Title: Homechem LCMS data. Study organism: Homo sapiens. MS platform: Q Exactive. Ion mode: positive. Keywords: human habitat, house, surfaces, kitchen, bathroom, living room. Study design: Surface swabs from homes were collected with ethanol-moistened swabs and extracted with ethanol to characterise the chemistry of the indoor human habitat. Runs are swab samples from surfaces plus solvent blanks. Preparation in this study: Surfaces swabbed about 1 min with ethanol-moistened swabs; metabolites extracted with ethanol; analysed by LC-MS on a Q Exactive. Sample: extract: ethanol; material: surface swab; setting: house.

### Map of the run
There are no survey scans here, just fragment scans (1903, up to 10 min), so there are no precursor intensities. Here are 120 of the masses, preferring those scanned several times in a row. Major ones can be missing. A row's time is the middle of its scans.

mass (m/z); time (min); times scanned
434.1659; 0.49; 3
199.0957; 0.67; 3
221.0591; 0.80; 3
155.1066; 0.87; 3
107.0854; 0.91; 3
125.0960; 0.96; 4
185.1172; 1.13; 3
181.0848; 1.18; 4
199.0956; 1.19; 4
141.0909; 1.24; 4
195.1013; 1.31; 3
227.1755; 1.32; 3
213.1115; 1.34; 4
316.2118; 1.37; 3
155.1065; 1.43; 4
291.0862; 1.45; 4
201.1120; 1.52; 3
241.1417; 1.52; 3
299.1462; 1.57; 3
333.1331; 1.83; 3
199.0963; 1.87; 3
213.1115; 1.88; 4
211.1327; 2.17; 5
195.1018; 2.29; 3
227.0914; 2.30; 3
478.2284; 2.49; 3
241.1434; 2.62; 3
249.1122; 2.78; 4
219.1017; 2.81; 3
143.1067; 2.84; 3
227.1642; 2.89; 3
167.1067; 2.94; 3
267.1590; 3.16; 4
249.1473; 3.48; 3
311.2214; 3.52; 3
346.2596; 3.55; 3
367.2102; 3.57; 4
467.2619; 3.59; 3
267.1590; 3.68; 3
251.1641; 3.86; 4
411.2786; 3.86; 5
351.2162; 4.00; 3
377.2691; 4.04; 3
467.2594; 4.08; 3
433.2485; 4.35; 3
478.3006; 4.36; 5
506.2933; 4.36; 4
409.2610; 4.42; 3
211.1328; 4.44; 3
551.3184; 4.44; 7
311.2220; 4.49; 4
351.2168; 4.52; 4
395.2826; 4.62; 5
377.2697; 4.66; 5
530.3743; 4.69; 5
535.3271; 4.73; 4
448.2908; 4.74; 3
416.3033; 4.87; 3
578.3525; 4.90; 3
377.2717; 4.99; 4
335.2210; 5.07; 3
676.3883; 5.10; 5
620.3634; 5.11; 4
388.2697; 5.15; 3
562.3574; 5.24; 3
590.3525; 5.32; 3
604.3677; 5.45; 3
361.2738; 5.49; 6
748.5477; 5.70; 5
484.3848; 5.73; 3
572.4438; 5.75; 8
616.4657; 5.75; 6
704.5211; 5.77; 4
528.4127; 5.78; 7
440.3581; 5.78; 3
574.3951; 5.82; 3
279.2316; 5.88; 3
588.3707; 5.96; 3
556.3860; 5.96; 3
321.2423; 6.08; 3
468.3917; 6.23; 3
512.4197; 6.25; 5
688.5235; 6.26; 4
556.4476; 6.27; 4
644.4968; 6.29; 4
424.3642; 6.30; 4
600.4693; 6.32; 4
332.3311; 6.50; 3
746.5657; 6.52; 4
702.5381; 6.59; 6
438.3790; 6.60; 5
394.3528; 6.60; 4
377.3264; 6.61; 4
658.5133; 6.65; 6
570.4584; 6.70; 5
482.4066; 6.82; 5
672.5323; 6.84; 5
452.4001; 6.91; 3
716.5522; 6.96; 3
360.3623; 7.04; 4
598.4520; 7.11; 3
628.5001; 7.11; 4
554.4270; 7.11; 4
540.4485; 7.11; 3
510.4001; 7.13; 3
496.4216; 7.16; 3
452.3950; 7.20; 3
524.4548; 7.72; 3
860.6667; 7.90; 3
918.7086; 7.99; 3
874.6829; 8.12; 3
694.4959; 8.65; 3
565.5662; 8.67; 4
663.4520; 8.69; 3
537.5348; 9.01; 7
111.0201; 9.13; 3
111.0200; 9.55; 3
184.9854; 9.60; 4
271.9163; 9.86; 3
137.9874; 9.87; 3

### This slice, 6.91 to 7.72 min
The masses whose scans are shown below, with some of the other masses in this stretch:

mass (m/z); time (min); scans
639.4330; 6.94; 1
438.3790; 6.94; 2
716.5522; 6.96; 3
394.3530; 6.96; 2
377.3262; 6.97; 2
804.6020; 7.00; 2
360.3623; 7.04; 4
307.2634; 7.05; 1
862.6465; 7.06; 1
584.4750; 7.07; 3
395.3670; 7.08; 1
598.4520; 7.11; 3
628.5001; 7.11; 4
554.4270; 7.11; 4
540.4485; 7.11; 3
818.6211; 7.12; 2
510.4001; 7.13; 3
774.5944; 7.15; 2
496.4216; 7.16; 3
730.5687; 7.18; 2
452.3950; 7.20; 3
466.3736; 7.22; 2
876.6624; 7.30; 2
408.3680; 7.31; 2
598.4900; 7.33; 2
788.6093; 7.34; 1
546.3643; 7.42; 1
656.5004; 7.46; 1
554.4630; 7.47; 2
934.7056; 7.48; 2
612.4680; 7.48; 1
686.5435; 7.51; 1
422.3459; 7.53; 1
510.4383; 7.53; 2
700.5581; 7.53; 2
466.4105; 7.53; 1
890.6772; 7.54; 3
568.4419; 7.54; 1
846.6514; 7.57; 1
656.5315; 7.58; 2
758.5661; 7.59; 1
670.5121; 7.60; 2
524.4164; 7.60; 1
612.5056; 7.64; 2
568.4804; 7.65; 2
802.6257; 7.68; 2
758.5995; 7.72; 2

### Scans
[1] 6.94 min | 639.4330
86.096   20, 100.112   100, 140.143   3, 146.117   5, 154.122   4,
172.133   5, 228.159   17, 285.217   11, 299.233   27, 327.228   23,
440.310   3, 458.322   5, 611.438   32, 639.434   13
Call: Likely formula C33H58N4O8 ([M+H]+, ion C33H59N4O8+). (p = 1.00). Class: Peptidomimetics.
Annotated peaks:
m/z 86.096 C5H12N+
m/z 100.112 C6H14N+
m/z 146.117 C7H16NO2+
m/z 172.133 C9H18NO2+
m/z 228.159 C12H22NO3+
m/z 285.217 C15H29N2O3+
m/z 299.233 C16H31N2O3+
m/z 327.228 C17H31N2O4+
m/z 458.322 C23H44N3O6+ (loss of C10H15NO2)
m/z 611.438 C32H59N4O7+ (loss of CO)
m/z 639.434 precursor

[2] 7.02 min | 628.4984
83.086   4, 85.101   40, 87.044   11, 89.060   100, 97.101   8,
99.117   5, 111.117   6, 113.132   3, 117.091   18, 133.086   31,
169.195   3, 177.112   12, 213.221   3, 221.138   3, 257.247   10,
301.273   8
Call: Ion formula C32H70NO10+; adduct and structure open. (p = 0.92). Class: Organooxygen compounds.
Annotated peaks:
m/z 83.086 C6H11+
m/z 85.101 C6H13+
m/z 87.044 C4H7O2+
m/z 89.060 C4H9O2+
m/z 97.101 C7H13+
m/z 99.117 C7H15+
m/z 111.117 C8H15+
m/z 117.091 C6H13O2+
m/z 133.086 C6H13O3+
m/z 177.112 C8H17O4+
m/z 257.247 C16H33O2+
m/z 301.273 C18H37O3+

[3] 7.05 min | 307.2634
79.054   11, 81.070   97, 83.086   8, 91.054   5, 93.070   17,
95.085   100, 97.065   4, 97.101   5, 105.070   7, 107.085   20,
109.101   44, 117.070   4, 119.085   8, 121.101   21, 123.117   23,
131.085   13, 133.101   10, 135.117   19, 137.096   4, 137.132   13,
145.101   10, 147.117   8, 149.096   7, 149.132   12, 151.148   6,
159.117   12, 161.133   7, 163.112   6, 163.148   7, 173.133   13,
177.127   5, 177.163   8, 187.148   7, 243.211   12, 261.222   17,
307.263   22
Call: Ion formula C20H35O2+; adduct and structure open. (p = 1.00). Class: Fatty Acyls. Possibly formed in the source.
Annotated peaks:
m/z 79.054 C6H7+
m/z 81.070 C6H9+
m/z 83.086 C6H11+
m/z 91.054 C7H7+
m/z 93.070 C7H9+
m/z 95.085 C7H11+
m/z 97.065 C6H9O+
m/z 97.101 C7H13+
m/z 105.070 C8H9+
m/z 107.085 C8H11+
m/z 109.101 C8H13+ (loss of C12H22O2)
m/z 117.070 C9H9+
m/z 119.085 C9H11+ (loss of C11H24O2)
m/z 121.101 C9H13+ (loss of C11H22O2)
m/z 123.117 C9H15+ (loss of C11H20O2)
m/z 131.085 C10H11+
m/z 133.101 C10H13+ (loss of C10H22O2)
m/z 135.117 C10H15+ (loss of C10H20O2)
m/z 137.132 C10H17+ (loss of C10H18O2)
m/z 145.101 C11H13+
m/z 147.117 C11H15+ (loss of C9H20O2)
m/z 149.096 C10H13O+ (loss of C10H22O)
m/z 149.132 C11H17+ (loss of C9H18O2)
m/z 151.148 C11H19+ (loss of C9H16O2)
m/z 159.117 C12H15+
m/z 161.133 C12H17+ (loss of C8H18O2)
m/z 163.112 C11H15O+ (loss of C9H20O)
m/z 163.148 C12H19+ (loss of C8H16O2)
m/z 177.127 C12H17O+ (loss of C8H18O)
m/z 177.163 C13H21+ (loss of C7H14O2)
m/z 243.211 C18H27+
m/z 261.222 C18H29O+ (loss of C2H6O)
m/z 307.263 precursor

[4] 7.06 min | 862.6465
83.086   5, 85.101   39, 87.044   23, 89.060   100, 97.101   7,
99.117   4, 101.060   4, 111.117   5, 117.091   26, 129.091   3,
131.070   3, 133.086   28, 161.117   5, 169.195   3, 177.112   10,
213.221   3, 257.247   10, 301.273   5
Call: Likely formula C43H88O15 ([M+NH4]+, ion C43H92NO15+). (p = 0.93). Class: Organooxygen compounds.
Annotated peaks:
m/z 83.086 C6H11+
m/z 85.101 C6H13+
m/z 87.044 C4H7O2+
m/z 89.060 C4H9O2+
m/z 97.101 C7H13+
m/z 101.060 C5H9O2+
m/z 111.117 C8H15+
m/z 117.091 C6H13O2+
m/z 133.086 C6H13O3+
m/z 161.117 C8H17O3+
m/z 177.112 C8H17O4+
m/z 257.247 C16H33O2+
m/z 301.273 C18H37O3+

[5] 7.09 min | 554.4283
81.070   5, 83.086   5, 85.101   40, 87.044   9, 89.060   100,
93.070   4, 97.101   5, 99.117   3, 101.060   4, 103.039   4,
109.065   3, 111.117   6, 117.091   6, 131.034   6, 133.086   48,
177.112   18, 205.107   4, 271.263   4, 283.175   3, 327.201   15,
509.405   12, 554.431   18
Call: Likely formula C28H56O9 ([M+NH4]+, ion C28H60NO9+). (p = 0.91). Class: Carboxylic acids and derivatives.
Annotated peaks:
m/z 81.070 C6H9+
m/z 83.086 C6H11+
m/z 85.101 C6H13+
m/z 87.044 C4H7O2+
m/z 89.060 C4H9O2+
m/z 97.101 C7H13+
m/z 101.060 C5H9O2+
m/z 103.039 C4H7O3+
m/z 111.117 C8H15+
m/z 117.091 C6H13O2+
m/z 131.034 C5H7O4+
m/z 133.086 C6H13O3+
m/z 177.112 C8H17O4+
m/z 327.201 C14H31O8+
m/z 509.405 C27H57O8+ (loss of CH3NO)
m/z 554.431 precursor
Structure candidates for C28H56O9 [M+NH4]+, most likely first:
CCCCCCCCCCCCCOCCOCCOCCOCCOCCOCCOCCOC=O (in silico): 14%
none of these: 86%

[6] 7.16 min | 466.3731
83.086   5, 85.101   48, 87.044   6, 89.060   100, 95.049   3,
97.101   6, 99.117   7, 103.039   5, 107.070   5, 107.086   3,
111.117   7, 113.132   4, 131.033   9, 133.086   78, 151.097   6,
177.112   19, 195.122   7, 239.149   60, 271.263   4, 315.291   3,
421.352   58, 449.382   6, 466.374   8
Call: Likely formula C24H48O7 ([M+NH4]+, ion C24H52NO7+). (p = 0.93). Class: Carboxylic acids and derivatives.
Annotated peaks:
m/z 83.086 C6H11+
m/z 85.101 C6H13+
m/z 87.044 C4H7O2+
m/z 97.101 C7H13+
m/z 99.117 C7H15+
m/z 103.039 C4H7O3+
m/z 107.070 C4H11O3+
m/z 111.117 C8H15+
m/z 113.132 C8H17+
m/z 131.033 C5H7O4+
m/z 151.097 C6H15O4+
m/z 195.122 C8H19O5+
m/z 239.149 C10H23O6+
m/z 271.263 C17H35O2+ (loss of C7H17NO5)
m/z 421.352 C23H49O6+ (loss of CH3NO)
m/z 466.374 precursor

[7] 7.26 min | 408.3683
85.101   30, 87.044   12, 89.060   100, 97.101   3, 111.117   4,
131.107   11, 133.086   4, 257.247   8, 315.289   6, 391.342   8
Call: Likely formula C22H46O5 ([M+NH4]+, ion C22H50NO5+). (p = 0.99). Class: Organooxygen compounds.
Annotated peaks:
m/z 85.101 C6H13+
m/z 87.044 C4H7O2+
m/z 131.107 C7H15O2+
m/z 315.289 C19H39O3+
m/z 391.342 C22H47O5+ (loss of NH3)
Structure candidates for C22H46O5 [M+NH4]+, most likely first:
CCCCCCCCCCCCOCCOCCOCC(C)OCC(C)O (in silico): 5%
2-[2-[2-(2-tetradecoxyethoxy)ethoxy]ethoxy]ethanol, CCCCCCCCCCCCCCOCCOCCOCCOCCO: 5%
none of these: 90%

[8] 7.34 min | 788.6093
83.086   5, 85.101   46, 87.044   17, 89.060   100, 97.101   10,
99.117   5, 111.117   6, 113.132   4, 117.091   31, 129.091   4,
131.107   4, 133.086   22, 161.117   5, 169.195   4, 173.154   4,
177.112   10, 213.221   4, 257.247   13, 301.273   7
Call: Likely formula C40H82O13 ([M+NH4]+, ion C40H86NO13+). (p = 0.94). Class: Organooxygen compounds.
Annotated peaks:
m/z 83.086 C6H11+
m/z 85.101 C6H13+
m/z 87.044 C4H7O2+
m/z 89.060 C4H9O2+
m/z 97.101 C7H13+
m/z 99.117 C7H15+
m/z 111.117 C8H15+
m/z 117.091 C6H13O2+
m/z 133.086 C6H13O3+
m/z 161.117 C8H17O3+
m/z 177.112 C8H17O4+
m/z 213.221 C14H29O+
m/z 257.247 C16H33O2+
m/z 301.273 C18H37O3+

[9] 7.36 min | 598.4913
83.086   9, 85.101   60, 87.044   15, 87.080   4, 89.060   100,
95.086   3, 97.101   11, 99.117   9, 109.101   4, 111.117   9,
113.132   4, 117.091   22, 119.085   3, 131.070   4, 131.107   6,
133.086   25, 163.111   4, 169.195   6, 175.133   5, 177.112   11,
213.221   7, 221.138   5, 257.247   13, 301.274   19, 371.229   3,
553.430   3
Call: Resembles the [M+NH4]+ spectrum of Polidocanol (CCCCCCCCCCCCOCCOCCOCCOCCOCCOCCOCCOCCOCCO, m/z 600.4681); the precursor differs by +CH2 -O. That gives C31H64O9 ([M+NH4]+). Treat the relationship as a lead only.
Annotated peaks:
m/z 83.086 C6H11+
m/z 85.101 C6H13+
m/z 87.044 C4H7O2+
m/z 87.080 C5H11O+
m/z 97.101 C7H13+
m/z 99.117 C7H15+
m/z 111.117 C8H15+
m/z 113.132 C8H17+
m/z 117.091 C6H13O2+
m/z 131.070 C6H11O3+
m/z 131.107 C7H15O2+
m/z 169.195 C12H25+
m/z 175.133 C9H19O3+
m/z 213.221 C14H29O+
m/z 257.247 C16H33O2+
m/z 301.274 C18H37O3+

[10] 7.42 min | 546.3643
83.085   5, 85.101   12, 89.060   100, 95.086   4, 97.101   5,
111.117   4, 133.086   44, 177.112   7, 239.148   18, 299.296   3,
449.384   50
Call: Likely formula C25H52O9S ([M+NH4]+, ion C25H56NO9S+). (p = 0.91). Class: Organic sulfuric acids and derivatives.
Annotated peaks:
m/z 83.085 C6H11+
m/z 85.101 C6H13+
m/z 89.060 C4H9O2+
m/z 97.101 C7H13+
m/z 111.117 C8H15+
m/z 133.086 C6H13O3+
m/z 177.112 C8H17O4+
m/z 239.148 C10H23O6+
m/z 449.384 C25H53O6+ (loss of H3NO3S)
Structure candidates for C25H52O9S [M+NH4]+, most likely first:
CCCCCCCCCCCCCCCOCCOCCOCCOCCOCCOS(=O)(=O)O: 47%
none of these: 53%

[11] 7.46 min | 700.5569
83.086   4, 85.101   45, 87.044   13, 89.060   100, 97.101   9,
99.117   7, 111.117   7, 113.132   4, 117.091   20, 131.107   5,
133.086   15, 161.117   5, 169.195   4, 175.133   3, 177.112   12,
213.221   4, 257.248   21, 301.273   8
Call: Likely formula C36H74O11 ([M+NH4]+, ion C36H78NO11+). (p = 0.93). Class: Organooxygen compounds.
Annotated peaks:
m/z 83.086 C6H11+
m/z 85.101 C6H13+
m/z 87.044 C4H7O2+
m/z 89.060 C4H9O2+
m/z 97.101 C7H13+
m/z 99.117 C7H15+
m/z 111.117 C8H15+
m/z 113.132 C8H17+
m/z 117.091 C6H13O2+
m/z 131.107 C7H15O2+
m/z 133.086 C6H13O3+
m/z 161.117 C8H17O3+
m/z 169.195 C12H25+
m/z 177.112 C8H17O4+
m/z 213.221 C14H29O+
m/z 257.248 C16H33O2+
m/z 301.273 C18H37O3+
Structure candidates for C36H74O11 [M+NH4]+, most likely first:
CCCCCCCCCCCCCCCCOCCOCCOCCOCCOCCOCCOCCOCCOCCOCCO: 50%
none of these: 50%

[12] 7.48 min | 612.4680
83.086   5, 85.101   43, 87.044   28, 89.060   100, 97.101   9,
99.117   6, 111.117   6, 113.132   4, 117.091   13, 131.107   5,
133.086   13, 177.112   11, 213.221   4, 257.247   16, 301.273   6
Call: Level 3: related to the [M+NH4]+ ion of Polidocanol, CCCCCCCCCCCCOCCOCCOCCOCCOCCOCCOCCOCCOCCO, with +C (+12.0000 Da). Likely C31H62O10, observed as [M+NH4]+. The link is tentative.
Annotated peaks:
m/z 83.086 C6H11+
m/z 85.101 C6H13+
m/z 87.044 C4H7O2+
m/z 89.060 C4H9O2+
m/z 97.101 C7H13+
m/z 99.117 C7H15+
m/z 111.117 C8H15+
m/z 113.132 C8H17+
m/z 117.091 C6H13O2+
m/z 133.086 C6H13O3+
m/z 177.112 C8H17O4+
m/z 213.221 C14H29O+
m/z 257.247 C16H33O2+
m/z 301.273 C18H37O3+

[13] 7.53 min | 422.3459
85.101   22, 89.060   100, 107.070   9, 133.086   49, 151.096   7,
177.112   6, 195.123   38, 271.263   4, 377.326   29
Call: Likely formula C22H44O6 ([M+NH4]+, ion C22H48NO6+). (p = 0.93). Class: Carboxylic acids and derivatives.
Annotated peaks:
m/z 85.101 C6H13+
m/z 107.070 C4H11O3+
m/z 151.096 C6H15O4+
m/z 195.123 C8H19O5+
m/z 271.263 C17H35O2+ (loss of C5H13NO4)
m/z 377.326 C21H45O5+ (loss of CH3NO)
Structure candidates for C22H44O6 [M+NH4]+, most likely first:
CCCCCCCCCCCCCOCCOCCOCCOCCOC=O (in silico): 12%
none of these: 88%

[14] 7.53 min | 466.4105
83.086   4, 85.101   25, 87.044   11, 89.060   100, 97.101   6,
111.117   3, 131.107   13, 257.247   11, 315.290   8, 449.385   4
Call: Likely formula C25H52O6 ([M+NH4]+, ion C25H56NO6+). (p = 0.96). Class: Organooxygen compounds.
Annotated peaks:
m/z 83.086 C6H11+
m/z 85.101 C6H13+
m/z 87.044 C4H7O2+
m/z 97.101 C7H13+
m/z 131.107 C7H15O2+
m/z 449.385 C25H53O6+ (loss of NH3)
Structure candidates for C25H52O6 [M+NH4]+, most likely first:
CCCCCCCCCCCCOCCOCCOCC(C)OCC(C)OCC(C)O (in silico): 11%
CCCCCCCCCCCCOCC(C)OCC(C)OCC(C)OCCOCCO: 6%
none of these: 83%

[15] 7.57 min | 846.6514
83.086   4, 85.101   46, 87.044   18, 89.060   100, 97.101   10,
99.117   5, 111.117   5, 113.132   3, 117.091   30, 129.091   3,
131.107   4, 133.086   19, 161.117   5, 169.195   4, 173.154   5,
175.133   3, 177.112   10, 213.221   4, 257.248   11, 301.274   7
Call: Likely formula C43H88O14 ([M+NH4]+, ion C43H92NO14+). (p = 0.92). Class: Organooxygen compounds.
Annotated peaks:
m/z 83.086 C6H11+
m/z 85.101 C6H13+
m/z 87.044 C4H7O2+
m/z 89.060 C4H9O2+
m/z 97.101 C7H13+
m/z 99.117 C7H15+
m/z 111.117 C8H15+
m/z 117.091 C6H13O2+
m/z 131.107 C7H15O2+
m/z 133.086 C6H13O3+
m/z 161.117 C8H17O3+
m/z 173.154 C10H21O2+
m/z 177.112 C8H17O4+
m/z 257.248 C16H33O2+
m/z 301.274 C18H37O3+

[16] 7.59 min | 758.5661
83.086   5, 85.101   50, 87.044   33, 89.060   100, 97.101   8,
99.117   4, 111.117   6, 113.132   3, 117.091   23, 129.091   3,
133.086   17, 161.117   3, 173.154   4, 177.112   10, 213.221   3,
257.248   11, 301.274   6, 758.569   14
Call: Tentatively CCCCCCCCCCCCCCCCOCCOCCOCCOCCOCCOCCOCCOCCOCCOCCOCC(=O)O or a related isomer (C38H76O13, [M+NH4]+). This scan alone may not settle the call. (p = 0.55).
Annotated peaks:
m/z 83.086 C6H11+
m/z 85.101 C6H13+
m/z 87.044 C4H7O2+
m/z 89.060 C4H9O2+
m/z 97.101 C7H13+
m/z 99.117 C7H15+
m/z 111.117 C8H15+
m/z 117.091 C6H13O2+
m/z 133.086 C6H13O3+
m/z 177.112 C8H17O4+
m/z 257.248 C16H33O2+
m/z 301.274 C18H37O3+
m/z 758.569 precursor

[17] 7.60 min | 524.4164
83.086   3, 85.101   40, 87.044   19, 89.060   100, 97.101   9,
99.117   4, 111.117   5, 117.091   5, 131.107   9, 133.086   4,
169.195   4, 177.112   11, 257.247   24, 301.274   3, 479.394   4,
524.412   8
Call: Likely formula C27H54O8 ([M+NH4]+, ion C27H58NO8+). This scan alone may not settle the call. (p = 0.88).
Annotated peaks:
m/z 85.101 C6H13+
m/z 87.044 C4H7O2+
m/z 97.101 C7H13+
m/z 99.117 C7H15+
m/z 111.117 C8H15+
m/z 117.091 C6H13O2+
m/z 131.107 C7H15O2+
m/z 257.247 C16H33O2+
m/z 524.412 precursor

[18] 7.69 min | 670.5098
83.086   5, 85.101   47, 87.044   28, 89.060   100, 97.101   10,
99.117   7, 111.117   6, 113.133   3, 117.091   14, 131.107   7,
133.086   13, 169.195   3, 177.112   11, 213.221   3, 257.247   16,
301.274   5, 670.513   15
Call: Likely formula C34H68O11 ([M+NH4]+, ion C34H72NO11+). (p = 0.81).
Annotated peaks:
m/z 83.086 C6H11+
m/z 85.101 C6H13+
m/z 87.044 C4H7O2+
m/z 89.060 C4H9O2+
m/z 97.101 C7H13+
m/z 99.117 C7H15+
m/z 111.117 C8H15+
m/z 117.091 C6H13O2+
m/z 131.107 C7H15O2+
m/z 133.086 C6H13O3+
m/z 177.112 C8H17O4+
m/z 257.247 C16H33O2+
m/z 301.274 C18H37O3+
m/z 670.513 precursor
Structure candidates, most likely first:
C=COCCOCCOCCOCCOCCOCCOCCOCCOCCOCCOCCCCCCCCCCCC as [M+NH4]+: 11%
CCCCCCCCCCCCOCCOCCOCCOCCOCCOCCOCCOCCOCCOCCOCCN as [M+H]+: 6%
none of these: 83%

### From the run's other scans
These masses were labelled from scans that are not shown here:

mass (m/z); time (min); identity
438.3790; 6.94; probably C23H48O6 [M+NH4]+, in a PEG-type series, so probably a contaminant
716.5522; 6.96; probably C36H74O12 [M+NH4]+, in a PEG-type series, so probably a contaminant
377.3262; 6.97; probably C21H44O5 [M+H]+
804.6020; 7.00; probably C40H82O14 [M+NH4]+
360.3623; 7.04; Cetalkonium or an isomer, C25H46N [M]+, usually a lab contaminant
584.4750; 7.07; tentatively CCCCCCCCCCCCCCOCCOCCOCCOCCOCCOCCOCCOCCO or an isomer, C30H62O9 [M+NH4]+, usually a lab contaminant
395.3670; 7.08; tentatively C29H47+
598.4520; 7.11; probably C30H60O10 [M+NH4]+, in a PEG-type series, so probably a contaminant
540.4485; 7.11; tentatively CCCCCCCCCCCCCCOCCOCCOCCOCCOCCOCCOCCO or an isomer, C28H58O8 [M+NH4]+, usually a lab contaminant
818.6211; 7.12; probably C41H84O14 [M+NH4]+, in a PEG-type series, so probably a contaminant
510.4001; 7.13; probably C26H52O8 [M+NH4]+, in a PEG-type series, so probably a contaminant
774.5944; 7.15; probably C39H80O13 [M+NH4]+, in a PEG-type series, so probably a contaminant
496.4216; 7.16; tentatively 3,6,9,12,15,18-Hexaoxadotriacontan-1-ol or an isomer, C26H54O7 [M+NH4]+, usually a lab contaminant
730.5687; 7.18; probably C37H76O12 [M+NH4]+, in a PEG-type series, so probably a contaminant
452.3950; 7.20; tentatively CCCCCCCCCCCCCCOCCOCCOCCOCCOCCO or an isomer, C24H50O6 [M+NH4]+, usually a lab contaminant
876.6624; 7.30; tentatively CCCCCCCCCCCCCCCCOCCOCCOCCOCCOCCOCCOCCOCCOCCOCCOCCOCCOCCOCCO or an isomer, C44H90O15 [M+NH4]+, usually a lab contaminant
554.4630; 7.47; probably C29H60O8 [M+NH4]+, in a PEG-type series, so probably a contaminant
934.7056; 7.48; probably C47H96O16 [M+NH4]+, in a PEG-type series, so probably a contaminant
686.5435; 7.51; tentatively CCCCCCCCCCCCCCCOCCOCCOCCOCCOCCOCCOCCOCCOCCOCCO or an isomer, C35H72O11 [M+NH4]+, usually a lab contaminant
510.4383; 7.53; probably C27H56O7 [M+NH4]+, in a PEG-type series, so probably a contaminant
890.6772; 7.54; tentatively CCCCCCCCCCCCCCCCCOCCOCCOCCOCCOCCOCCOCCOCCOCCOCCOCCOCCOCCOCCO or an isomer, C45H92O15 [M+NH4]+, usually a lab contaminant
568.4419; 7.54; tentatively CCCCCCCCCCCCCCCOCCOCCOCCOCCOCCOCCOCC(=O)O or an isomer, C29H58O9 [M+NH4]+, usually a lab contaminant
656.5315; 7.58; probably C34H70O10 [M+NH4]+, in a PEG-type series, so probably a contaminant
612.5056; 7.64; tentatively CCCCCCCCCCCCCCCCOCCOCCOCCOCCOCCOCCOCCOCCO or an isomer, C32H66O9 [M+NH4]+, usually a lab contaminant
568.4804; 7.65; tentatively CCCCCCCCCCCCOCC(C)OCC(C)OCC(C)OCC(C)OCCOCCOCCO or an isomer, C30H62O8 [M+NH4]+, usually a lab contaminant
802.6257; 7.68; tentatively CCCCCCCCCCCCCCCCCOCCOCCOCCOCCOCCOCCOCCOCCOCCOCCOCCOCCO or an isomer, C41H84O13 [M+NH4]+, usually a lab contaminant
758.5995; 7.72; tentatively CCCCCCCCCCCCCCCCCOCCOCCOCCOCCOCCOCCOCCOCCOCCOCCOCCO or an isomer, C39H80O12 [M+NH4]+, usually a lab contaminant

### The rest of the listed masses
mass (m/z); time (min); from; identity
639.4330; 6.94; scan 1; probably C33H58N4O8 [M+H]+
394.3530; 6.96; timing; probably [M+NH4]+ of the molecule that gives 377.3262 (C21H44O5)
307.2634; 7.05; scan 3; C20H35O2+
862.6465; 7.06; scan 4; probably C43H88O15 [M+NH4]+, in a PEG-type series, so probably a contaminant
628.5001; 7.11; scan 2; C32H70NO10+, in a PEG-type series, so probably a contaminant
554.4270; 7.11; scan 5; probably C28H56O9 [M+NH4]+, in a PEG-type series, so probably a contaminant
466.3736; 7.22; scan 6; probably C24H48O7 [M+NH4]+, in a PEG-type series, so probably a contaminant
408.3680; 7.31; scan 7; probably C22H46O5 [M+NH4]+, in a PEG-type series, so probably a contaminant
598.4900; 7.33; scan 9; probably C31H64O9 [M+NH4]+, in a PEG-type series, so probably a contaminant
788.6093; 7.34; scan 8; probably C40H82O13 [M+NH4]+, in a PEG-type series, so probably a contaminant
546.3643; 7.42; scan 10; probably C25H52O9S [M+NH4]+
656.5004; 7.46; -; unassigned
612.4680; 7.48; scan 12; probably C31H62O10 [M+NH4]+
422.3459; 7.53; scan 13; probably C22H44O6 [M+NH4]+, in a PEG-type series, so probably a contaminant
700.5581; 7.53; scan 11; probably C36H74O11 [M+NH4]+, in a PEG-type series, so probably a contaminant
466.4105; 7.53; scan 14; probably C25H52O6 [M+NH4]+, in a PEG-type series, so probably a contaminant
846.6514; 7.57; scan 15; probably C43H88O14 [M+NH4]+, in a PEG-type series, so probably a contaminant
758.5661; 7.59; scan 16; tentatively CCCCCCCCCCCCCCCCOCCOCCOCCOCCOCCOCCOCCOCCOCCOCCOCC(=O)O or an isomer, C38H76O13 [M+NH4]+, usually a lab contaminant
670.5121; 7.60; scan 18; probably C34H68O11 [M+NH4]+
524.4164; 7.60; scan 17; probably C27H54O8 [M+NH4]+

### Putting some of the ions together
- At 6.97 min, 2 masses probably come from one molecule, C21H44O5: 377.3262 [M+H]+ and 394.3530 [M+NH4]+.